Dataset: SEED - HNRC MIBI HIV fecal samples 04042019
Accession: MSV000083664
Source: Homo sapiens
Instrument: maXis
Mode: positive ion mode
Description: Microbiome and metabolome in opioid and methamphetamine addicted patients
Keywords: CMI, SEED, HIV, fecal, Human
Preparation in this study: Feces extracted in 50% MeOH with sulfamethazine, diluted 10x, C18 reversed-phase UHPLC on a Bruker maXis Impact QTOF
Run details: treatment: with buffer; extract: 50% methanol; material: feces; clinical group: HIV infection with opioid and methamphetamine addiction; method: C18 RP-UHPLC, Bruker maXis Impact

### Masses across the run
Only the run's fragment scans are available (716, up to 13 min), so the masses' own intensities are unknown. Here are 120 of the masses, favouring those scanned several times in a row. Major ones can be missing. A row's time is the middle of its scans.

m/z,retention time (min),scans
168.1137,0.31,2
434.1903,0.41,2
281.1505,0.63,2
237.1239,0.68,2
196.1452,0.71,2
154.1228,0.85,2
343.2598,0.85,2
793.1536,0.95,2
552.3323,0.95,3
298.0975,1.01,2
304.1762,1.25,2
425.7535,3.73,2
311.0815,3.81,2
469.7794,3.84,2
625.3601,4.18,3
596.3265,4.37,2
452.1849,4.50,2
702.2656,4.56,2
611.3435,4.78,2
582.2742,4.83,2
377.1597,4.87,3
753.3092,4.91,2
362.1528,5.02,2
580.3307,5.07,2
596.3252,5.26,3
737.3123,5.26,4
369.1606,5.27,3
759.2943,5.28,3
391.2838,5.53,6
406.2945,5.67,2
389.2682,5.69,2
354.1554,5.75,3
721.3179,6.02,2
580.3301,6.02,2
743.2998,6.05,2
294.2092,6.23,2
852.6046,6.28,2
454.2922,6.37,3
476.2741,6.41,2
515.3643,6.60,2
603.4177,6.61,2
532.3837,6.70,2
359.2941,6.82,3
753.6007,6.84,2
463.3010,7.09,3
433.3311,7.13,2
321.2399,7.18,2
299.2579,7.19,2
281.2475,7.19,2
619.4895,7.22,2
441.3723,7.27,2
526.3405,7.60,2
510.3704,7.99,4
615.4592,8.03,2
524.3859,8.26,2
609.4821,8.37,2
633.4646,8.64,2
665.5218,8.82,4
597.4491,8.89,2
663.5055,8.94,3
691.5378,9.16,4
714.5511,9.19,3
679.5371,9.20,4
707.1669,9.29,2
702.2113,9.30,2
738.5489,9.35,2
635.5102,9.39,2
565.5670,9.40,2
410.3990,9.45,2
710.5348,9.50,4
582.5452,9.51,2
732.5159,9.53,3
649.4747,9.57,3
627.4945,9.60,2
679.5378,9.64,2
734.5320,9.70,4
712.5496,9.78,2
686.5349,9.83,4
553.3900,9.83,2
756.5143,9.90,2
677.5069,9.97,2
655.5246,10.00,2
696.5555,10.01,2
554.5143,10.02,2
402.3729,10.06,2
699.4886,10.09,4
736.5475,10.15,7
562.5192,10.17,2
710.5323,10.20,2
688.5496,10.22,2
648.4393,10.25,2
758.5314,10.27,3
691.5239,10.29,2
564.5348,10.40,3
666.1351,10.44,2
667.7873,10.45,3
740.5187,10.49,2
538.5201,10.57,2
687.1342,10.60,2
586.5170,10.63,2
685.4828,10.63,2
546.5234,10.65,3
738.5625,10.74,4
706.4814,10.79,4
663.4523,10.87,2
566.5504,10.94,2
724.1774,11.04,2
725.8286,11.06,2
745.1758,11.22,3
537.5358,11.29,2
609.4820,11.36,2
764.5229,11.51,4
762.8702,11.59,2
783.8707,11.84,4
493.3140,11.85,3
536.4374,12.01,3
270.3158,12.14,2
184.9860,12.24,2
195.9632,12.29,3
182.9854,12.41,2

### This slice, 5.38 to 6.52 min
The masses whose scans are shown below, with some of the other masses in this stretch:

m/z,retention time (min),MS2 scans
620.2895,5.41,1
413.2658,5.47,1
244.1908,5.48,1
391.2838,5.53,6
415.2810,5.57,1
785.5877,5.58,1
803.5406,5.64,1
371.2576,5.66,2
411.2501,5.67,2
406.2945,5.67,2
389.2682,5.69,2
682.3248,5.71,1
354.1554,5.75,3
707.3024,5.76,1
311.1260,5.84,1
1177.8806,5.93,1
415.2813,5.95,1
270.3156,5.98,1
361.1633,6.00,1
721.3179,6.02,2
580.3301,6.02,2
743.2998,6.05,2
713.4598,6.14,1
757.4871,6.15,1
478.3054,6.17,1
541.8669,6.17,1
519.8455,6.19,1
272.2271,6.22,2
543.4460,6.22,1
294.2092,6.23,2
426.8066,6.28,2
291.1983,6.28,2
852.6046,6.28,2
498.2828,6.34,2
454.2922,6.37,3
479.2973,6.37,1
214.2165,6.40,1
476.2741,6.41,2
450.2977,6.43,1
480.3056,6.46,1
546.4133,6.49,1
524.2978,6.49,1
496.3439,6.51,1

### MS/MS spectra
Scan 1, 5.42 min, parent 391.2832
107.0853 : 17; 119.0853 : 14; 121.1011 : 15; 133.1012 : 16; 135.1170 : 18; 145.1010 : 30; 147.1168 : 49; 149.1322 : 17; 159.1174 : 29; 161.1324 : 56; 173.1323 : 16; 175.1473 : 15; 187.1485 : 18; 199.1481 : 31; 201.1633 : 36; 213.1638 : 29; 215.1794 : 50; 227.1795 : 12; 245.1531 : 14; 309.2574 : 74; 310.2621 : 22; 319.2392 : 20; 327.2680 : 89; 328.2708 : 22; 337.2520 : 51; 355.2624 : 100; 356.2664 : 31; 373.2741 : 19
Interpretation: Putatively 12-Ketolithocholic acid (C24H38O4, [M+H]+): C1(=O)CC2C(CCC3CC(O)CCC32C)C2CCC(C(C)CCC(=O)O)C12C. Compound class: Lipids and lipid-like molecules > Steroids and steroid derivatives.
Peaks: 373.2741 = C24H37O3+ (loss of H2O); 355.2624 = C24H35O2+ (loss of 2 H2O); 337.2520 = C24H33O+ (loss of 3 H2O); 327.2680 = C23H35O+ (loss of CH2O2 + H2O); 309.2574 = C23H33+; 245.1531 = C16H21O2+ (loss of C8H18O2); 227.1795 = C17H23+ (loss of C7H16O4); 215.1794 = C16H23+ (loss of C8H16O4); 213.1638 = C16H21+ (loss of C8H18O4); 201.1633 = C15H21+ (loss of C9H18O4); 199.1481 = C15H19+ (loss of C9H20O4); 187.1485 = C14H19+; 175.1473 = C13H19+; 173.1323 = C13H17+; 161.1324 = C12H17+; 159.1174 = C12H15+; 149.1322 = C11H17+; 147.1168 = C11H15+; 145.1010 = C11H13+; 135.1170 = C10H15+; 133.1012 = C10H13+; 121.1011 = C9H13+; 119.0853 = C9H11+; 107.0853 = C8H11+

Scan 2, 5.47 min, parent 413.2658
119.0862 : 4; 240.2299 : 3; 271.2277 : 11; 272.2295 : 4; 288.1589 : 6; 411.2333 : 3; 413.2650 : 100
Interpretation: Appears at about the same time as scan 1, and the two masses fit one molecule, C24H38O4, as [M+H]+ there and [M+Na]+ here. So this ion is probably C24H38NaO4+.

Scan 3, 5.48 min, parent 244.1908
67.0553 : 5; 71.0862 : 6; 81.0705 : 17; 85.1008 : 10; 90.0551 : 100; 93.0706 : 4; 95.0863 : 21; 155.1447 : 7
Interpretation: Likely formula C13H25NO3 ([M+H]+, ion C13H26NO3+). (p = 0.99). Likely class: Carboxylic acids and derivatives.
Peaks: 95.0863 = C7H11+ (loss of C6H15NO3); 93.0706 = C7H9+; 90.0551 = C3H8NO2+ (loss of C10H18O); 85.1008 = C6H13+ (loss of C7H13NO3); 81.0705 = C6H9+ (loss of C7H17NO3); 71.0862 = C5H11+ (loss of C8H15NO3)
Ranked candidates for C13H25NO3 [M+H]+: 0.24 Ala-C10:0, CCCCCCCCCC(=O)NC(C)C(=O)O; 0.76 not listed

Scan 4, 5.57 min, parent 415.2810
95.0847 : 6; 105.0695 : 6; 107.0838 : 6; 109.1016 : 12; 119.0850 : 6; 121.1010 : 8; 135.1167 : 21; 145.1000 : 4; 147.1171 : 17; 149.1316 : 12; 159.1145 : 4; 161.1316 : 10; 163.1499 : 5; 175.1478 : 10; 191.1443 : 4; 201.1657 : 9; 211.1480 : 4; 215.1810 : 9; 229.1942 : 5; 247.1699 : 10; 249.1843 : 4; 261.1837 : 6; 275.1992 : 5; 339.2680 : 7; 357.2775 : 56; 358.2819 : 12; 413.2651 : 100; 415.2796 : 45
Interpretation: Ion formula C24H40NaO4+; adduct and structure open. (p = 1.00). Likely class: Steroids and steroid derivatives.
Peaks: 415.2796 = C24H40NaO4+ precursor; 339.2680 = C24H35O+; 247.1699 = C16H23O2+ (loss of C8H17NaO2); 229.1942 = C17H25+ (loss of C7H15NaO4); 175.1478 = C13H19+; 161.1316 = C12H17+; 149.1316 = C11H17+; 147.1171 = C11H15+; 135.1167 = C10H15+; 121.1010 = C9H13+; 119.0850 = C9H11+; 109.1016 = C8H13+; 105.0695 = C8H9+; 95.0847 = C7H11+

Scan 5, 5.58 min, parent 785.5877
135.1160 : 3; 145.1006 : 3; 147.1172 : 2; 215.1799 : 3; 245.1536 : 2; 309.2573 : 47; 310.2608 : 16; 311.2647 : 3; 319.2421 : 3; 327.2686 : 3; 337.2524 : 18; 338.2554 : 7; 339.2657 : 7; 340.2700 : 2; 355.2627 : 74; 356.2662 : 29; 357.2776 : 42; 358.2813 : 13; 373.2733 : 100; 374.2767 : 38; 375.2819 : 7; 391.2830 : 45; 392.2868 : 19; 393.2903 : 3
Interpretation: Best ion formula, uncertain: C48H81O8+. (p = 0.58).
Peaks: 391.2830 = C24H39O4+; 373.2733 = C24H37O3+; 357.2776 = C24H37O2+; 355.2627 = C24H35O2+; 337.2524 = C24H33O+; 309.2573 = C23H33+

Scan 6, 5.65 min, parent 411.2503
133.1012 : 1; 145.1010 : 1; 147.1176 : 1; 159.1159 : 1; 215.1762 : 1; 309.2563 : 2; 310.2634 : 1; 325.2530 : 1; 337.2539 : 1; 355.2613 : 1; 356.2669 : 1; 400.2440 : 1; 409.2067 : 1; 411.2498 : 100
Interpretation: Likely formula C24H36O4 ([M+Na]+, ion C24H36NaO4+). (p = 0.89). Likely class: Steroids and steroid derivatives.
Peaks: 411.2498 = C24H36NaO4+ precursor; 337.2539 = C24H33O+; 325.2530 = C23H33O+ (loss of CH3NaO3); 159.1159 = C12H15+; 147.1176 = C11H15+; 145.1010 = C11H13+; 133.1012 = C10H13+
Ranked candidates for C24H36O4 [M+Na]+: 0.38 3,12-Diketocholanic acid, CC(CCC(=O)O)C1CCC2C3CCC4CC(=O)CCC4(C)C3CC(=O)C12C; 0.04 3,7-Diketocholanic acid, CC(CCC(=O)O)C1CCC2C3C(=O)CC4CC(=O)CCC4(C)C3CCC12C; 0.04 3,6-Diketocholanic acid, CC(CCC(=O)O)C1CCC2C3CC(=O)C4CC(=O)CCC4(C)C3CCC12C; 0.54 not listed

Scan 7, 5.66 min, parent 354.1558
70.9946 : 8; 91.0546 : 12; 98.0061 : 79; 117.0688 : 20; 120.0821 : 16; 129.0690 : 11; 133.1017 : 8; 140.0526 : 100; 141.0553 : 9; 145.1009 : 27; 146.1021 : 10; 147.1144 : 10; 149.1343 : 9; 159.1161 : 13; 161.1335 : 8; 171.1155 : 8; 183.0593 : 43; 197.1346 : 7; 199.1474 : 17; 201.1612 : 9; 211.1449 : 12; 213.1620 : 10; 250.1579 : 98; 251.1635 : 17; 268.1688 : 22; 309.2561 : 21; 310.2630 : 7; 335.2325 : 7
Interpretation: Small ions: 159.1161 C12H15+, 145.1009 C11H13+, 133.1017 C10H13+, 91.0546 C7H7+.

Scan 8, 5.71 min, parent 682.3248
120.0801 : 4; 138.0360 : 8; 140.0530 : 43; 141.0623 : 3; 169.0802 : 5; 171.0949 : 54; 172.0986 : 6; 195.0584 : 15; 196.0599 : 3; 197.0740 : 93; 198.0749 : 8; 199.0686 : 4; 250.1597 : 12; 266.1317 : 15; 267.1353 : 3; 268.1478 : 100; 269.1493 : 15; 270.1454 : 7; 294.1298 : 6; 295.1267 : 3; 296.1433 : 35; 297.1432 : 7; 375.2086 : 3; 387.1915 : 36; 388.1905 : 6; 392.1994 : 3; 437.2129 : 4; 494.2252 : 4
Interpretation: Likely formula C35H47N5O7S ([M+H]+, ion C35H48N5O7S+). (p = 0.92).
Peaks: 270.1454 = C12H20N3O4+; 268.1478 = C13H22N3OS+; 266.1317 = C13H20N3OS+; 197.0740 = C9H13N2OS+; 195.0584 = C9H11N2OS+; 171.0949 = C8H15N2S+; 140.0530 = C7H10NS+
Ranked candidates for C35H47N5O7S [M+H]+: 0.19 CC(C)c1nc(CN(C)C(=O)NC(C(=O)NC(Cc2ccccc2)CC(O)C(Cc2ccccc2)NC(=O)OCC(=O)O)C(C)C)cs1 (in silico); 0.04 CC(C)c1nc(CN(C)C(=O)NC(C(=O)NC(Cc2ccccc2)C(O)CC(Cc2ccccc2)NC(=O)OCC(=O)O)C(C)C)cs1 (in silico); 0.77 not listed

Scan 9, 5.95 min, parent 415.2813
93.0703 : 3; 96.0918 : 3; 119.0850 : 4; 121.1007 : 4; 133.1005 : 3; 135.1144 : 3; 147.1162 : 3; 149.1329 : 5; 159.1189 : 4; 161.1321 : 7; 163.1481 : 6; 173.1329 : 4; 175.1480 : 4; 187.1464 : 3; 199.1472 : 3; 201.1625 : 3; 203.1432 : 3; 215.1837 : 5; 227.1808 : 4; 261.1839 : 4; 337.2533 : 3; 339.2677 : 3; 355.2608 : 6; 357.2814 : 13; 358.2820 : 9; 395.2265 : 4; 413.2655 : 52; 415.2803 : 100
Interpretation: Ion formula C24H40NaO4+; adduct and structure open.

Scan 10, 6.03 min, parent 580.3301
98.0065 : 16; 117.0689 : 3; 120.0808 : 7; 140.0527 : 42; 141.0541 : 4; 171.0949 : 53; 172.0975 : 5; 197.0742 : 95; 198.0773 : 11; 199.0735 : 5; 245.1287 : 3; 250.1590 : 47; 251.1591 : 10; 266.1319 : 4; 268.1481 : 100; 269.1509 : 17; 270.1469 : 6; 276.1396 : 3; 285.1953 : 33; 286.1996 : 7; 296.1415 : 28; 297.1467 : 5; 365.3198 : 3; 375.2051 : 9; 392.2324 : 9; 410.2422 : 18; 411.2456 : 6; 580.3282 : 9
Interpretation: [M+H]+ of C32H45N5O3S; a weak lead is CC(C)c1nc(CN(C)C(=O)NC(C(=O)NC(Cc2ccccc2)CC(O)C(N)Cc2ccccc2)C(C)C)cs1 or something close to it. (p = 0.52). Likely class: Carboxylic acids and derivatives.
Peaks: 580.3282 = C32H46N5O3S+ precursor; 410.2422 = C24H32N3O3+ (loss of C8H14N2S); 392.2324 = C24H30N3O2+ (loss of C8H16N2OS); 296.1415 = C14H22N3O2S+; 285.1953 = C18H25N2O+; 268.1481 = C13H22N3OS+; 197.0742 = C9H13N2OS+; 171.0949 = C8H15N2S+; 140.0527 = C7H10NS+; 120.0808 = C8H10N+; 98.0065 = C4H4NS+
Ranked candidates for C32H45N5O3S [M+H]+: 0.46 CC(C)c1nc(CN(C)C(=O)NC(C(=O)NC(Cc2ccccc2)CC(O)C(N)Cc2ccccc2)C(C)C)cs1; 0.54 not listed

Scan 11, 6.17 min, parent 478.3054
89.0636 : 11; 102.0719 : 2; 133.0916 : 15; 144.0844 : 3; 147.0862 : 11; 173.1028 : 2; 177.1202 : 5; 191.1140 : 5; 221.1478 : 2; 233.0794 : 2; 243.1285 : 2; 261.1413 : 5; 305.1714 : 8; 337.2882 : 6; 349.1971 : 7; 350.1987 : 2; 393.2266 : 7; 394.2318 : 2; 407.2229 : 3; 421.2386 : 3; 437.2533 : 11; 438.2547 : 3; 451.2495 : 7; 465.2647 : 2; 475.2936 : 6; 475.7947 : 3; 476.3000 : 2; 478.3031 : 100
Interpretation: Mass differences fit C2H8NO4P to 337.2882. Small ions: 173.1028 C6H13N4O2+.

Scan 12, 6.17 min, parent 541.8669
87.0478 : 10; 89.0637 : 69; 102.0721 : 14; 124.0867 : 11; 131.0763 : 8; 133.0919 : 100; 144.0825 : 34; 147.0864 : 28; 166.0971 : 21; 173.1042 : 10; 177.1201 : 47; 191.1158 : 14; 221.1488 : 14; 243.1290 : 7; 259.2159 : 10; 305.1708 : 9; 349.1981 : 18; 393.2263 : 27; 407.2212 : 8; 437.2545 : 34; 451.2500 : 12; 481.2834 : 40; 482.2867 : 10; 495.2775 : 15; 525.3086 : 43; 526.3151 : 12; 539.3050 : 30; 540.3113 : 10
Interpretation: Small ions: 166.0971 C8H12N3O+, 124.0867 C6H10N3+.

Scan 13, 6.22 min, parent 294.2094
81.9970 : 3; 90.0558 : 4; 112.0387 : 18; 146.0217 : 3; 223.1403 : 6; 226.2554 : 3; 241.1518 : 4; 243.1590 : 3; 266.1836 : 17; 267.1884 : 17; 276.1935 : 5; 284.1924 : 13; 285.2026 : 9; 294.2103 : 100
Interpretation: Small ions: 90.0558 C3H8NO2+.

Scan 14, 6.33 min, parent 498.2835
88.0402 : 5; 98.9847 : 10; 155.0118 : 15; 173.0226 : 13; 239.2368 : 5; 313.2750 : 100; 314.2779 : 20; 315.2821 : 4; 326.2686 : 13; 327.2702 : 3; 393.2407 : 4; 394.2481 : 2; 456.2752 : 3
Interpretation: Probably LPS 16:0, C22H44NO9P, as [M+H]+. (p = 0.76).
Peaks: 393.2407 = C19H38O6P+ (loss of C3H7NO3); 326.2686 = C19H36NO3+ (loss of C3H9O6P); 313.2750 = C19H37O3+ (loss of C3H8NO6P); 239.2368 = C16H31O+; 98.9847 = H4O4P+; 88.0402 = C3H6NO2+

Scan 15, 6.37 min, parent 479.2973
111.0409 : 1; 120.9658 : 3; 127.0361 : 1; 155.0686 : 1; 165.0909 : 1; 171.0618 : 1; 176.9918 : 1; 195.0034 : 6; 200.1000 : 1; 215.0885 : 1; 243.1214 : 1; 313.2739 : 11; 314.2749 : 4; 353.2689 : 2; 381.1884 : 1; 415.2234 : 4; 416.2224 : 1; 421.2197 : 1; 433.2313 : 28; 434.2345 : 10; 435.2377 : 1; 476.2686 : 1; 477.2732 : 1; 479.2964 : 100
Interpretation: Ion formula C25H44NaO7+; adduct and structure open. This ion alone may not settle the call.

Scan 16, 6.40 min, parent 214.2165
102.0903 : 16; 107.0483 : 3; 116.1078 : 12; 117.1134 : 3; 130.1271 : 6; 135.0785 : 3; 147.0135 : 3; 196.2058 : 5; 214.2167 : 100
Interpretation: Ion formula C13H28NO+; adduct and structure open. A better scan would help confirm this.

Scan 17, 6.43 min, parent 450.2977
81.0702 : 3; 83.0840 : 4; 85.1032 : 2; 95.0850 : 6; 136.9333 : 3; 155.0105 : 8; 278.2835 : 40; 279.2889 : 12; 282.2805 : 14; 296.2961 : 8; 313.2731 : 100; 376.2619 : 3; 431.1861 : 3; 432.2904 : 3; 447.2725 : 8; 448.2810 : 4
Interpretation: Best ion formula, uncertain: C22H45NO6P+. (p = 0.75). Likely class: Glycerophospholipids.
Peaks: 313.2731 = C19H37O3+ (loss of C3H8NO3P); 296.2961 = C19H38NO+ (loss of C3H7O5P); 282.2805 = C18H36NO+ (loss of C4H9O5P); 278.2835 = C19H36N+ (loss of C3H9O6P); 155.0105 = C3H8O5P+; 95.0850 = C7H11+

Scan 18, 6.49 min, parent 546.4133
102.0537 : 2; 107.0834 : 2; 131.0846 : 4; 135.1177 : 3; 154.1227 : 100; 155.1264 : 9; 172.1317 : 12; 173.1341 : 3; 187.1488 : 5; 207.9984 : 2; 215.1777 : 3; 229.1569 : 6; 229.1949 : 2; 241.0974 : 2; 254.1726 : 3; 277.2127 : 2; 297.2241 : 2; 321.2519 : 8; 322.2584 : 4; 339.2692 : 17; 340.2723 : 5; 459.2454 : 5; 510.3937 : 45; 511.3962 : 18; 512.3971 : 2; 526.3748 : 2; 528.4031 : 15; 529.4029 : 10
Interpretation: Likely formula C33H55NO5 ([M+H]+, ion C33H56NO5+). (p = 0.96). Likely class: Steroids and steroid derivatives.
Peaks: 528.4031 = C33H54NO4+ (loss of H2O); 510.3937 = C33H52NO3+ (loss of 2 H2O); 339.2692 = C24H35O+; 187.1488 = C14H19+; 154.1227 = C9H16NO+; 131.0846 = C10H11+
Ranked candidates for C33H55NO5 [M+H]+: 0.20 Deoxycholic acid-gabapentin, CC(CCC(=O)NCC1(CC(=O)O)CCCCC1)C1CCC2C3CCC4CC(O)CCC4(C)C3CC(O)C12C (in silico); 0.10 CC(CCC(=O)NCC1(CC(=O)O)CCCCC1)C1CCC2C3C(O)CC4CC(O)CCC4(C)C3CCC12C; 0.70 not listed

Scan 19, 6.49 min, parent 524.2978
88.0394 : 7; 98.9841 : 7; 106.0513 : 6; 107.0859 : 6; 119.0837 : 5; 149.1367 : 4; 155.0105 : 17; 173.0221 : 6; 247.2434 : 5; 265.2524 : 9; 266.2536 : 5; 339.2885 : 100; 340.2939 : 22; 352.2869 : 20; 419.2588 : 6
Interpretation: Ion formula C24H47NO9P+; adduct and structure open. (p = 1.00). Likely class: Glycerophospholipids.
Peaks: 339.2885 = C21H39O3+ (loss of C3H8NO6P); 265.2524 = C18H33O+; 155.0105 = C3H8O5P+; 107.0859 = C8H11+; 98.9841 = H4O4P+; 88.0394 = C3H6NO2+

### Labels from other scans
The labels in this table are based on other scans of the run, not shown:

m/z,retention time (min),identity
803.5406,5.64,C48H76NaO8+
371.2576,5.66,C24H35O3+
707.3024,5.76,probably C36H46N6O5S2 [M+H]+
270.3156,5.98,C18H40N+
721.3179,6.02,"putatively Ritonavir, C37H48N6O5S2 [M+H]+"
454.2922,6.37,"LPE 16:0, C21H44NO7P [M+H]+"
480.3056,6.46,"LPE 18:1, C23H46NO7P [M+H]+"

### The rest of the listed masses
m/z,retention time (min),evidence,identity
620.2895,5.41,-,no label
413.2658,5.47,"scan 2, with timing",probably [M+Na]+ of the molecule that gives 391.2838 (putatively 12-Ketolithocholic acid)
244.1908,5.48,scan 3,probably C13H25NO3 [M+H]+
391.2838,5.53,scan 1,"putatively 12-Ketolithocholic acid, C24H38O4 [M+H]+"
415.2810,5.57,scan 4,C24H40NaO4+
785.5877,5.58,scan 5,tentatively C48H81O8+
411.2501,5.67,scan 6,probably C24H36O4 [M+Na]+
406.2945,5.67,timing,probably [M+NH4]+ of the molecule that gives 411.2501 (C24H36O4)
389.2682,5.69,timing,probably [M+H]+ of the molecule that gives 411.2501 (C24H36O4)
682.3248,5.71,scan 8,probably C35H47N5O7S [M+H]+
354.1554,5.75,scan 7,no label
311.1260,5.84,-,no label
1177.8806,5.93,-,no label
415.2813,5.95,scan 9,probably C24H40NaO4+
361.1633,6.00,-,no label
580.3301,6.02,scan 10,"tentatively CC(C)c1nc(CN(C)C(=O)NC(C(=O)NC(Cc2ccccc2)CC(O)C(N)Cc2ccccc2)C(C)C)cs1 or an isomer, C32H45N5O3S [M+H]+"
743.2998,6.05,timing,probably [M+Na]+ of the molecule that gives 721.3179 (putatively Ritonavir)
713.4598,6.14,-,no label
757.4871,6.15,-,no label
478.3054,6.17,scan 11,no label
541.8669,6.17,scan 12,no label
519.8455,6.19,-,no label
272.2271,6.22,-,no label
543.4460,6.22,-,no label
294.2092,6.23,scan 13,no label
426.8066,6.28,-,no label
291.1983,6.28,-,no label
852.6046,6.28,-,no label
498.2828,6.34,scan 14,"likely LPS 16:0, C22H44NO9P [M+H]+"
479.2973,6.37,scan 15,probably C25H44NaO7+
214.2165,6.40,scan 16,probably C13H28NO+
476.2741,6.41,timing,probably [M+Na]+ of the molecule that gives 454.2922 (LPE 16:0)
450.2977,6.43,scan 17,tentatively C22H45NO6P+
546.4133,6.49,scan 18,probably C33H55NO5 [M+H]+
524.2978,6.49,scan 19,C24H47NO9P+
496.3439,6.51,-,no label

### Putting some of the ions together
- At 5.53 min, 2 masses probably come from one molecule, putatively 12-Ketolithocholic acid (C24H38O4): 391.2838 [M+H]+ and 413.2658 [M+Na]+.
- At 5.67 min, 3 masses probably come from one molecule, C24H36O4: 411.2501 [M+Na]+, 389.2682 [M+H]+ and 406.2945 [M+NH4]+.
- At 6.02 min, 2 masses probably come from one molecule, putatively Ritonavir (C37H48N6O5S2): 721.3179 [M+H]+ and 743.2998 [M+Na]+.
- At 6.37 min, 2 masses probably come from one molecule, LPE 16:0 (C21H44NO7P): 454.2922 [M+H]+ and 476.2741 [M+Na]+.